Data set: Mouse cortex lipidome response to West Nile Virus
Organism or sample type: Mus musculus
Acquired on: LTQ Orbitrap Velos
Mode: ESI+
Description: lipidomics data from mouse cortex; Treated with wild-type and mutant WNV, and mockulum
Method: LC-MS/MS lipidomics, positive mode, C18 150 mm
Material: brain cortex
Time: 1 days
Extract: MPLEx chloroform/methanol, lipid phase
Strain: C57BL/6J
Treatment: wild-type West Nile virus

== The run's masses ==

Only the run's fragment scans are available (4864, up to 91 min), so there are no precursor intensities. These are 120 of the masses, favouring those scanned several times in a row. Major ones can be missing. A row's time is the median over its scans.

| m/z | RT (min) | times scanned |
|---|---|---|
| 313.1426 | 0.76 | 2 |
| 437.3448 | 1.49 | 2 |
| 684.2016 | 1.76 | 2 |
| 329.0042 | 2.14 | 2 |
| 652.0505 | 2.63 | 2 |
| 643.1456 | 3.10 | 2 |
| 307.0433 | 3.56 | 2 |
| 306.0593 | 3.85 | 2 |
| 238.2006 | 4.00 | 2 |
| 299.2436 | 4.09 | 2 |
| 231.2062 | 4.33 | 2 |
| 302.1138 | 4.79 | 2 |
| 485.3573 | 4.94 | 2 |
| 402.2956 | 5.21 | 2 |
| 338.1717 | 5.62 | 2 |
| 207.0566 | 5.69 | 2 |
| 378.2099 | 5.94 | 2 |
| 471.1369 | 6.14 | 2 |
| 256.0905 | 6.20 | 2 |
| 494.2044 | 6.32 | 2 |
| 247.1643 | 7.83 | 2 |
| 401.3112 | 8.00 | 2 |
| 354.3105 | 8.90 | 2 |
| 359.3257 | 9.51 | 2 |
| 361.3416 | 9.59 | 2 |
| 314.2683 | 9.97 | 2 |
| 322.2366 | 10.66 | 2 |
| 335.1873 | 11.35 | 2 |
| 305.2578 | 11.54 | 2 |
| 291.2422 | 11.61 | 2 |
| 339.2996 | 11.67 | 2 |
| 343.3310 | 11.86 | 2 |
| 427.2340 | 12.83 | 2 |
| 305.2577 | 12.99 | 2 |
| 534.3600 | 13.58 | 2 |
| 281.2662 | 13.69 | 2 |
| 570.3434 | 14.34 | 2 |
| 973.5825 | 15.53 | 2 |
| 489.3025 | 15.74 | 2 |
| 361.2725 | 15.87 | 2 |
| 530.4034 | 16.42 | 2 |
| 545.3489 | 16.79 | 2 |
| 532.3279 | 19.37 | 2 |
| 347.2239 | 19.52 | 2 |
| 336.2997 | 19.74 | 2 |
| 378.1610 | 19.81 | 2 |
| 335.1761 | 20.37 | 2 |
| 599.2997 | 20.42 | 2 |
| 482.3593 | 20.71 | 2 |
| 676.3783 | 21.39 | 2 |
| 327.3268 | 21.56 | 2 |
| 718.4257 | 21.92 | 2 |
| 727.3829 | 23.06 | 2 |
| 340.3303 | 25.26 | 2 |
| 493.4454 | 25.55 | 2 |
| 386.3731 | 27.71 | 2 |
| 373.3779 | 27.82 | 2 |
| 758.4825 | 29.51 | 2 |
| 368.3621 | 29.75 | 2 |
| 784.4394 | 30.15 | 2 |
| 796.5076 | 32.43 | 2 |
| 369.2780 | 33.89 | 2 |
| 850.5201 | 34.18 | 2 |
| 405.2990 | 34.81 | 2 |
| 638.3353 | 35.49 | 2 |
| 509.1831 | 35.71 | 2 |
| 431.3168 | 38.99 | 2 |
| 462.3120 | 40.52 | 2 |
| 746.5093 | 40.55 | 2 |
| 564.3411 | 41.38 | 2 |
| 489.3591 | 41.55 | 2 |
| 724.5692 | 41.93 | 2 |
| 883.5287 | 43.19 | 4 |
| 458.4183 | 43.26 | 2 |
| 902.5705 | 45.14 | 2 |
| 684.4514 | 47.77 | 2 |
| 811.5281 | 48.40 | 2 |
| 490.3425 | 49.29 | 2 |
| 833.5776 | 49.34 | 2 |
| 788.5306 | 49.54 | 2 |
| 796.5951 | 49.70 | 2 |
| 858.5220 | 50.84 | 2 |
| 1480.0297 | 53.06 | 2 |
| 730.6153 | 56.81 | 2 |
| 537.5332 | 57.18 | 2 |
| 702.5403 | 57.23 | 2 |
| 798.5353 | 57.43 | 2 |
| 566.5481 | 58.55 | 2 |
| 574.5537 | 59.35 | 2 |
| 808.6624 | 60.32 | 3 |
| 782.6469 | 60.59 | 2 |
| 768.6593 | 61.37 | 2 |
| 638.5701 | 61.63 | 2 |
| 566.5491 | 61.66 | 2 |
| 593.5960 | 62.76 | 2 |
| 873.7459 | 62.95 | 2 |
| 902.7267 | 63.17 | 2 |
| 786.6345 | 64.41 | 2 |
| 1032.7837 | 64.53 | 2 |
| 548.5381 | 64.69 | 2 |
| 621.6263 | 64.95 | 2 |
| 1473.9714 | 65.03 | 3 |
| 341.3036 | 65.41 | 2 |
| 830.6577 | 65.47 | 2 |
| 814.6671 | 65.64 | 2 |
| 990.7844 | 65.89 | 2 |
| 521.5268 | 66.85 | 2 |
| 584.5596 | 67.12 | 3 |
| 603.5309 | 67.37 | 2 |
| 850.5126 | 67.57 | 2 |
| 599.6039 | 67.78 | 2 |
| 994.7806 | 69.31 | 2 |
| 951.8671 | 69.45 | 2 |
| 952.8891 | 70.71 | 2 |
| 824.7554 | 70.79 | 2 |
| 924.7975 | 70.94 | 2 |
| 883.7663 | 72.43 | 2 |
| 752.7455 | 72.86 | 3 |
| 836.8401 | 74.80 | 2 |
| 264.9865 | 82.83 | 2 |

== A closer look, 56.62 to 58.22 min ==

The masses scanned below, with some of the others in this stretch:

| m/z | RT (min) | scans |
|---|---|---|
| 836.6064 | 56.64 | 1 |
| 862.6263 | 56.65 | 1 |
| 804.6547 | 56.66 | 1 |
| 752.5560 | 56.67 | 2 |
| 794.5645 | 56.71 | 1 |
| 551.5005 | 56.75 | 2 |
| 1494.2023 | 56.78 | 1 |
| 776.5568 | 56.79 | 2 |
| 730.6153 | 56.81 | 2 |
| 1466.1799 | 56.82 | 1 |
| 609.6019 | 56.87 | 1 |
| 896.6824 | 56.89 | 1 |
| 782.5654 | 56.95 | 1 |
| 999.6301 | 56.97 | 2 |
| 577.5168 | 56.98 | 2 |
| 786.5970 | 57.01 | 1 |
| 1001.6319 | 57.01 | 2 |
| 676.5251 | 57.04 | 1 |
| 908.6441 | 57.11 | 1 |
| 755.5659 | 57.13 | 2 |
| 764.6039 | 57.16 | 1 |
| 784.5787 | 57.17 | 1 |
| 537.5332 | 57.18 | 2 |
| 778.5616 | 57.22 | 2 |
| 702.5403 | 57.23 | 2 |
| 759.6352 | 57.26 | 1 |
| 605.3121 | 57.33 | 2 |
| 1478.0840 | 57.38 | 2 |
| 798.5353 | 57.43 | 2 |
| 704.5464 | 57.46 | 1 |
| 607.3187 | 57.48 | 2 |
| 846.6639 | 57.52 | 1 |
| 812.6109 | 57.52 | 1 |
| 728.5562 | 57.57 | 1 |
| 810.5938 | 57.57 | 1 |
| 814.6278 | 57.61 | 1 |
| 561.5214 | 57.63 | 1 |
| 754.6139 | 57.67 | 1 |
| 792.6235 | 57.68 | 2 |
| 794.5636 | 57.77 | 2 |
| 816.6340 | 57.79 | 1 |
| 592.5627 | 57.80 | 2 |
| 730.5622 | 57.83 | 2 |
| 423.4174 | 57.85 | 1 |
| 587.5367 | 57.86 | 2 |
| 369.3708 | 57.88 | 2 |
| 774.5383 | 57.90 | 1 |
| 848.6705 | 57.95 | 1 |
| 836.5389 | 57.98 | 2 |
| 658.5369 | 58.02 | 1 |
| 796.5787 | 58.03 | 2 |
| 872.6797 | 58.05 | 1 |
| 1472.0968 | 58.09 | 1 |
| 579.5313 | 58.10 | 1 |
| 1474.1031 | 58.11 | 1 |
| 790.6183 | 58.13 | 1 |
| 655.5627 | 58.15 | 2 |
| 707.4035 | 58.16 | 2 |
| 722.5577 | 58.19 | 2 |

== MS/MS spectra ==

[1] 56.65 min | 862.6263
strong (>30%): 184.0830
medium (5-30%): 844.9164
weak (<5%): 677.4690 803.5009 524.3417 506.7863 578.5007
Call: Tentative composition C50H89NO8P+. A better scan would help confirm this.

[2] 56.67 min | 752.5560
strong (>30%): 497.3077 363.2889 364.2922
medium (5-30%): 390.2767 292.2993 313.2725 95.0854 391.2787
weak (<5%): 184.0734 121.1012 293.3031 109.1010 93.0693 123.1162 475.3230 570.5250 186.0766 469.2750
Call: Ion formula C43H79NO7P+; adduct and structure open.

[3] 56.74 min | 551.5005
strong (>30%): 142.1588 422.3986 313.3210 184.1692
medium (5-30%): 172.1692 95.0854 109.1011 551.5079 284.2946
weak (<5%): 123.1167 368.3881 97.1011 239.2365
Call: Tentative composition C35H67O4+. A better scan would help confirm this. Much of the strong signal is not assigned to this ion.

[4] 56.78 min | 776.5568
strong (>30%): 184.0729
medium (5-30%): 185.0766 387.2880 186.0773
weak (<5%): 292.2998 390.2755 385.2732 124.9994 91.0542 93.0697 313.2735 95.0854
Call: Ion formula C45H79NO7P+; adduct and structure open.
Peak formulas, by exact mass:
184.0729: C5H15NO4P+
387.2880: C25H39O3+

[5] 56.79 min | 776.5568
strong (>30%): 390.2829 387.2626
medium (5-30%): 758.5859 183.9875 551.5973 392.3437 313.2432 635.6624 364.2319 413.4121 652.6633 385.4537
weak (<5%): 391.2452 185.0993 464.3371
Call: Tentative composition C45H79NO7P+.

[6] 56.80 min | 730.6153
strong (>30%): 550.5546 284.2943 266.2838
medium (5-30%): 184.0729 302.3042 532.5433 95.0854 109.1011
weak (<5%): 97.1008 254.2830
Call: Likely the lipid HexCer 36:0;O2 (C42H83NO8, [M+H]+).
Peak formulas, by exact mass:
95.0854: C7H11+
109.1011: C8H13+
266.2838: C18H36N+
284.2943: C18H38NO+
302.3042: C18H40NO2+
532.5433: C36H70NO+
550.5546: C36H72NO2+

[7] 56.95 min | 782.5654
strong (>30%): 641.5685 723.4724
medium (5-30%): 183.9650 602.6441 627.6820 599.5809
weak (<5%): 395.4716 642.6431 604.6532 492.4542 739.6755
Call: Tentative composition C44H81NO8P+.

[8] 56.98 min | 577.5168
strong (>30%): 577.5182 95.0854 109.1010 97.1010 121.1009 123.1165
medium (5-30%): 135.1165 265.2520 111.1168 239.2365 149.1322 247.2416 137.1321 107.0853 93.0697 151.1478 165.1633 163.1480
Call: Ion formula C37H69O4+; adduct and structure open.
Peak formulas, by exact mass:
93.0697: C7H9+
95.0854: C7H11+
97.1010: C7H13+
107.0853: C8H11+
109.1010: C8H13+
111.1168: C8H15+
121.1009: C9H13+
123.1165: C9H15+
135.1165: C10H15+
137.1321: C10H17+
149.1322: C11H17+
151.1478: C11H19+
163.1480: C12H19+
165.1633: C12H21+
239.2365: C16H31O+
247.2416: C18H31+
265.2520: C18H33O+
577.5182: C37H69O4+ precursor

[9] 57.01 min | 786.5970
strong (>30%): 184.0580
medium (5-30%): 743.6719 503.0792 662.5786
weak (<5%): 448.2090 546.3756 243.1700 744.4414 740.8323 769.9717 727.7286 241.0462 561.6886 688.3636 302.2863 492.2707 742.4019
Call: Tentative composition C44H85NO8P+.

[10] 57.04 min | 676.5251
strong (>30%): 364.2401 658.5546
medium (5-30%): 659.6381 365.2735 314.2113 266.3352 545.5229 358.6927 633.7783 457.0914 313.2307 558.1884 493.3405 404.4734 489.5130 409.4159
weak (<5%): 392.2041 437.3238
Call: Tentative composition C37H75NO7P+. A better scan would help confirm this.

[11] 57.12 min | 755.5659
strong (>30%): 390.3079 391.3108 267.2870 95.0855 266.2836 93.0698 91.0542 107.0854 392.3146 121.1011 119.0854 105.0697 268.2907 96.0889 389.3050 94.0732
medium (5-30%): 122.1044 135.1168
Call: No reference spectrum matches. No confident formula. Low-mass fragments fit 135.1168 C10H15+, 121.1011 C9H13+, 119.0854 C9H11+, 107.0854 C8H11+, 105.0697 C8H9+, 95.0855 C7H11+, 93.0698 C7H9+, 91.0542 C7H7+.

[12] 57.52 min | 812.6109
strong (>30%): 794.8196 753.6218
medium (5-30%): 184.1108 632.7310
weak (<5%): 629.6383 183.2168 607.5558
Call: Tentative composition C44H88NNaO8P+. Much of the strong signal is not assigned to this ion.

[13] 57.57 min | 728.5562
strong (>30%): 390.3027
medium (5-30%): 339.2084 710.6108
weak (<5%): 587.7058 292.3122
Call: Likely the lipid PE 36:1 (C41H80NO8P, [M+H-H2O]+).
Peak formulas, by exact mass:
339.2084: C19H32O3P+

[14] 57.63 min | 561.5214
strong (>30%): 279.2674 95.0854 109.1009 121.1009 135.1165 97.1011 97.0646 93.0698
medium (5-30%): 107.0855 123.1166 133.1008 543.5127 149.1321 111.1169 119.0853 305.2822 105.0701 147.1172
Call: Tentative composition C37H69O3+.
Peak formulas, by exact mass:
93.0698: C7H9+
95.0854: C7H11+
97.0646: C6H9O+
97.1011: C7H13+
105.0701: C8H9+
107.0855: C8H11+
109.1009: C8H13+
111.1169: C8H15+
119.0853: C9H11+
121.1009: C9H13+
123.1166: C9H15+
133.1008: C10H13+
135.1165: C10H15+
147.1172: C11H15+
149.1321: C11H17+
279.2674: C19H35O+
305.2822: C21H37O+
543.5127: C37H67O2+

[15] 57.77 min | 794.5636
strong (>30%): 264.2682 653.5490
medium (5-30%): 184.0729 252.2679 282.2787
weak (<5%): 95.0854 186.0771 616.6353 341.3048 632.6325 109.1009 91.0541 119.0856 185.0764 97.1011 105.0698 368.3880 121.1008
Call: Tentative composition C45H81NO8P+. Class: Glycerophospholipids.
Peak formulas, by exact mass:
95.0854: C7H11+
184.0729: C5H15NO4P+
252.2679: C17H34N+
264.2682: C18H34N+
282.2787: C18H36NO+
653.5490: C43H73O4+

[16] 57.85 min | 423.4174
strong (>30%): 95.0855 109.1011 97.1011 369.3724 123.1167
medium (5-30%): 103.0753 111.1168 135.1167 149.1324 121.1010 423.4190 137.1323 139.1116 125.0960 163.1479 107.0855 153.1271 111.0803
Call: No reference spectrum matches. Tentative formulas, best first: C28H55O2+, score 0.84. If C28H55O2+: peaks explained: 369.3724 C24H49O2+, 163.1479 C12H19+, 153.1271 C10H17O+, 149.1324 C11H17+, 139.1116 C9H15O+, 137.1323 C10H17+, 135.1167 C10H15+, 125.0960 C8H13O+, 123.1167 C9H15+, 121.1010 C9H13+, 111.1168 C8H15+, 111.0803 C7H11O+, 109.1011 C8H13+, 107.0855 C8H11+, 103.0753 C5H11O2+, 97.1011 C7H13+, 95.0855 C7H11+.

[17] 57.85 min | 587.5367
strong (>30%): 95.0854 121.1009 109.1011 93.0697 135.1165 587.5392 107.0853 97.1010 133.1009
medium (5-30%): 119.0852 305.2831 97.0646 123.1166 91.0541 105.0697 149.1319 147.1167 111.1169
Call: Tentative composition C39H71O3+.
Peak formulas, by exact mass:
91.0541: C7H7+
93.0697: C7H9+
95.0854: C7H11+
97.0646: C6H9O+
97.1010: C7H13+
105.0697: C8H9+
107.0853: C8H11+
109.1011: C8H13+
111.1169: C8H15+
119.0852: C9H11+
121.1009: C9H13+
123.1166: C9H15+
133.1009: C10H13+
135.1165: C10H15+
147.1167: C11H15+
149.1319: C11H17+
305.2831: C21H37O+
587.5392: C39H71O3+ precursor

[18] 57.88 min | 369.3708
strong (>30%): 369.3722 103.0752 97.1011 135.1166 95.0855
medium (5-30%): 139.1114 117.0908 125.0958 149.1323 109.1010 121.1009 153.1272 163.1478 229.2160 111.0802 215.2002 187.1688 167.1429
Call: Tentative composition C24H49O2+. Class: Fatty Acyls.
Peak formulas, by exact mass:
95.0855: C7H11+
97.1011: C7H13+
103.0752: C5H11O2+
109.1010: C8H13+
111.0802: C7H11O+
117.0908: C6H13O2+
121.1009: C9H13+
125.0958: C8H13O+
135.1166: C10H15+
139.1114: C9H15O+
149.1323: C11H17+
153.1272: C10H17O+
163.1478: C12H19+
167.1429: C11H19O+
187.1688: C11H23O2+
215.2002: C13H27O2+
229.2160: C14H29O2+
369.3722: C24H49O2+ precursor

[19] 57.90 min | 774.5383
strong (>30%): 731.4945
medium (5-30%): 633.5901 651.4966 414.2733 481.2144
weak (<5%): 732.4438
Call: C43H78NNaO7P+; most likely C43H78NO7P as [M+Na]+. No structure assigned. Class: Glycerophospholipids.
Peak formulas, by exact mass:
414.2733: C20H42NNaO4P+
731.4945: C41H73NaO7P+

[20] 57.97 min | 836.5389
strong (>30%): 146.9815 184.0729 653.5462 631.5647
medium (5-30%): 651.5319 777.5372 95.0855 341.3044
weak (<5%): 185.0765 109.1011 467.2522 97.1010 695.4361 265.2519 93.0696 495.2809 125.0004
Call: Tentative composition C46H79NO10P+.

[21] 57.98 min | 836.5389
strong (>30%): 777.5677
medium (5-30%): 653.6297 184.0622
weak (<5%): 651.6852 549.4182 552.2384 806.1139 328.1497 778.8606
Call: Tentative composition C46H79NO10P+. A better scan would help confirm this.

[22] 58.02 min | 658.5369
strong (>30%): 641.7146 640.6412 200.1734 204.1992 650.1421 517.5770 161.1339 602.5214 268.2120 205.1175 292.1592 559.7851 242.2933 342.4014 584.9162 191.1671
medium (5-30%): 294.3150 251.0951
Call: Tentative composition C41H72NO5+. A better scan would help confirm this.

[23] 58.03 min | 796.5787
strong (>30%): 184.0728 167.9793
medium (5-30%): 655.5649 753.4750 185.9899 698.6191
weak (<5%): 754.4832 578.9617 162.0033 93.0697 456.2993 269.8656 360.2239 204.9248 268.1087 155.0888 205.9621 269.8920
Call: Tentative composition C45H83NO8P+. A better scan would help confirm this.
Peak formulas, by exact mass:
184.0728: C5H15NO4P+
655.5649: C43H75O4+

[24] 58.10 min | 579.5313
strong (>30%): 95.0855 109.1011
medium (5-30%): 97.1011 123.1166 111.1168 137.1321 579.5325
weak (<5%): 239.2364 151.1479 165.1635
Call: Tentative composition C37H71O4+.
Peak formulas, by exact mass:
95.0855: C7H11+
97.1011: C7H13+
109.1011: C8H13+
111.1168: C8H15+
123.1166: C9H15+
137.1321: C10H17+
579.5325: C37H71O4+ precursor

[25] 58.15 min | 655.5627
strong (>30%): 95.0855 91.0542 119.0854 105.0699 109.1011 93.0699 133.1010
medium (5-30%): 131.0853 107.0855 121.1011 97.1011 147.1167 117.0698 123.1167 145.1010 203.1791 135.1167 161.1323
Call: C43H75O4+; most likely C43H76O5 as [M+H-H2O]+. No structure assigned. Class: Glycerolipids.
Peak formulas, by exact mass:
91.0542: C7H7+
93.0699: C7H9+
95.0855: C7H11+
97.1011: C7H13+
105.0699: C8H9+
107.0855: C8H11+
109.1011: C8H13+
117.0698: C9H9+
119.0854: C9H11+
121.1011: C9H13+
123.1167: C9H15+
131.0853: C10H11+
133.1010: C10H13+
135.1167: C10H15+
145.1010: C11H13+
147.1167: C11H15+
161.1323: C12H17+
203.1791: C15H23+

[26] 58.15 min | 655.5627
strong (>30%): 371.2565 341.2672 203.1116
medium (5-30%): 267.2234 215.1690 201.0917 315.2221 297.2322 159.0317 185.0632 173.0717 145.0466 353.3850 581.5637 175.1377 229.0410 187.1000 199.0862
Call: Ion formula C43H75O4+; adduct and structure open. A better scan would help confirm this.

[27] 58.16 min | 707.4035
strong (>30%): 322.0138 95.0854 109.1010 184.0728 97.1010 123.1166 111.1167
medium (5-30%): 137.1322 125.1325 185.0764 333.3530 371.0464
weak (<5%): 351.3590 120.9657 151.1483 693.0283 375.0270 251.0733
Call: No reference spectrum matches. No confident formula. Low-mass fragments fit 137.1322 C10H17+, 125.1325 C9H17+, 123.1166 C9H15+, 111.1167 C8H15+, 109.1010 C8H13+, 97.1010 C7H13+, 95.0854 C7H11+.

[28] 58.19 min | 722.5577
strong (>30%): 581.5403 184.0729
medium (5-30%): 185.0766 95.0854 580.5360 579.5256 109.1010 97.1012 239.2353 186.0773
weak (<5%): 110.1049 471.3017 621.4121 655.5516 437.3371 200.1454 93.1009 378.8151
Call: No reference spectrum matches. No confident formula. Mass differences fit C2H8NO4P to 581.5403. Low-mass fragments fit 109.1010 C8H13+, 97.1012 C7H13+, 95.0854 C7H11+.

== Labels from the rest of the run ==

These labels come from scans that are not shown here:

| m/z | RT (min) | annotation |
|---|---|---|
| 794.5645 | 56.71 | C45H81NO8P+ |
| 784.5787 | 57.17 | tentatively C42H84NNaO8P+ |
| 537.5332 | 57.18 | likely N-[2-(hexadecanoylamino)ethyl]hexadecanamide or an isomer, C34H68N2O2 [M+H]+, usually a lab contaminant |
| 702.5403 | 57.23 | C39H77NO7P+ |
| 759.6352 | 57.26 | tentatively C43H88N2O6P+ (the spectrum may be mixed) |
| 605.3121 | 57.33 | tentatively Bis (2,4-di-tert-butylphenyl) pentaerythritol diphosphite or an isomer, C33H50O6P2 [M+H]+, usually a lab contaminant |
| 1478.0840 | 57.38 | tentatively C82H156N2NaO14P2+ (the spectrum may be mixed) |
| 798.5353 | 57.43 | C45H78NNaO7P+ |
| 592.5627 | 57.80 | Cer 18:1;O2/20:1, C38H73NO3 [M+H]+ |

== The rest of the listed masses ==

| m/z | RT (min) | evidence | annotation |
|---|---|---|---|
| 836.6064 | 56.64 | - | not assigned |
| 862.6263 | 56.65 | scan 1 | tentatively C50H89NO8P+ |
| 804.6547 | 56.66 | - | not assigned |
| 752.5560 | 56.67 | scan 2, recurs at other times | probably C43H79NO7P+ (perhaps background, or a peak's tail) |
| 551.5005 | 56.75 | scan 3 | tentatively C35H67O4+ (the spectrum may be mixed) |
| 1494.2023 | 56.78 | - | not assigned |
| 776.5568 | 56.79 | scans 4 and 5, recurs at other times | C45H79NO7P+ (perhaps background, or a peak's tail) |
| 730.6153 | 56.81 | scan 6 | likely HexCer 36:0;O2, C42H83NO8 [M+H]+ |
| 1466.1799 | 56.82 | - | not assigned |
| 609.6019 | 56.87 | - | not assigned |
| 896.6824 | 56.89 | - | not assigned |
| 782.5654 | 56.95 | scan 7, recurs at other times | tentatively C44H81NO8P+ (perhaps background, or a peak's tail) |
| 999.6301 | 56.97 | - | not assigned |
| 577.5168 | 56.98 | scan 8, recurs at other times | C37H69O4+ (perhaps background, or a peak's tail) |
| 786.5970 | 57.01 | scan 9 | tentatively C44H85NO8P+ |
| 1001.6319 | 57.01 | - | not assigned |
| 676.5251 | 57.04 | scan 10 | tentatively C37H75NO7P+ |
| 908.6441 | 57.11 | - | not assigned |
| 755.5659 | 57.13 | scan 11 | not assigned |
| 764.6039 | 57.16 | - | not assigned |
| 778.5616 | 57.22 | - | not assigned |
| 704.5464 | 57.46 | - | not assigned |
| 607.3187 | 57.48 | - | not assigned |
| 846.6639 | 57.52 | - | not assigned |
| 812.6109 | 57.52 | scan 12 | tentatively C44H88NNaO8P+ (the spectrum may be mixed) |
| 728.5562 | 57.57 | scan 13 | likely PE 36:1, C41H80NO8P [M+H-H2O]+ |
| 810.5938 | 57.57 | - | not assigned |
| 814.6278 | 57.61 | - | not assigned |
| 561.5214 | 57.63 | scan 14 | tentatively C37H69O3+ |
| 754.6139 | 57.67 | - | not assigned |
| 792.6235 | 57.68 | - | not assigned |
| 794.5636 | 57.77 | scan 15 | tentatively C45H81NO8P+ |
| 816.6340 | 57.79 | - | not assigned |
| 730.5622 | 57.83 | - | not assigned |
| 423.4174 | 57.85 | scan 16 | not assigned |
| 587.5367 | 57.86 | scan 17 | tentatively C39H71O3+ |
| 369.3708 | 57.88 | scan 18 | tentatively C24H49O2+ |
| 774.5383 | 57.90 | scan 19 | probably C43H78NO7P [M+Na]+ |
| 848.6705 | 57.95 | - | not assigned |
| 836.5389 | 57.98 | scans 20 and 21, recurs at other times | tentatively C46H79NO10P+ (perhaps background, or a peak's tail) |
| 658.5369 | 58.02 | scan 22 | tentatively C41H72NO5+ |
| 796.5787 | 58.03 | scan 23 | tentatively C45H83NO8P+ |
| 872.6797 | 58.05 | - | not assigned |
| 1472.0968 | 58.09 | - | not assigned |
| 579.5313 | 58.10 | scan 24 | tentatively C37H71O4+ |
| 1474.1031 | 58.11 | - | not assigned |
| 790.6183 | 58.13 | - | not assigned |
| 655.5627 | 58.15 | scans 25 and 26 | probably C43H76O5 [M+H-H2O]+ |
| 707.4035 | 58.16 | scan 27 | not assigned |
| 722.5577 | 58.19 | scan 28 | not assigned |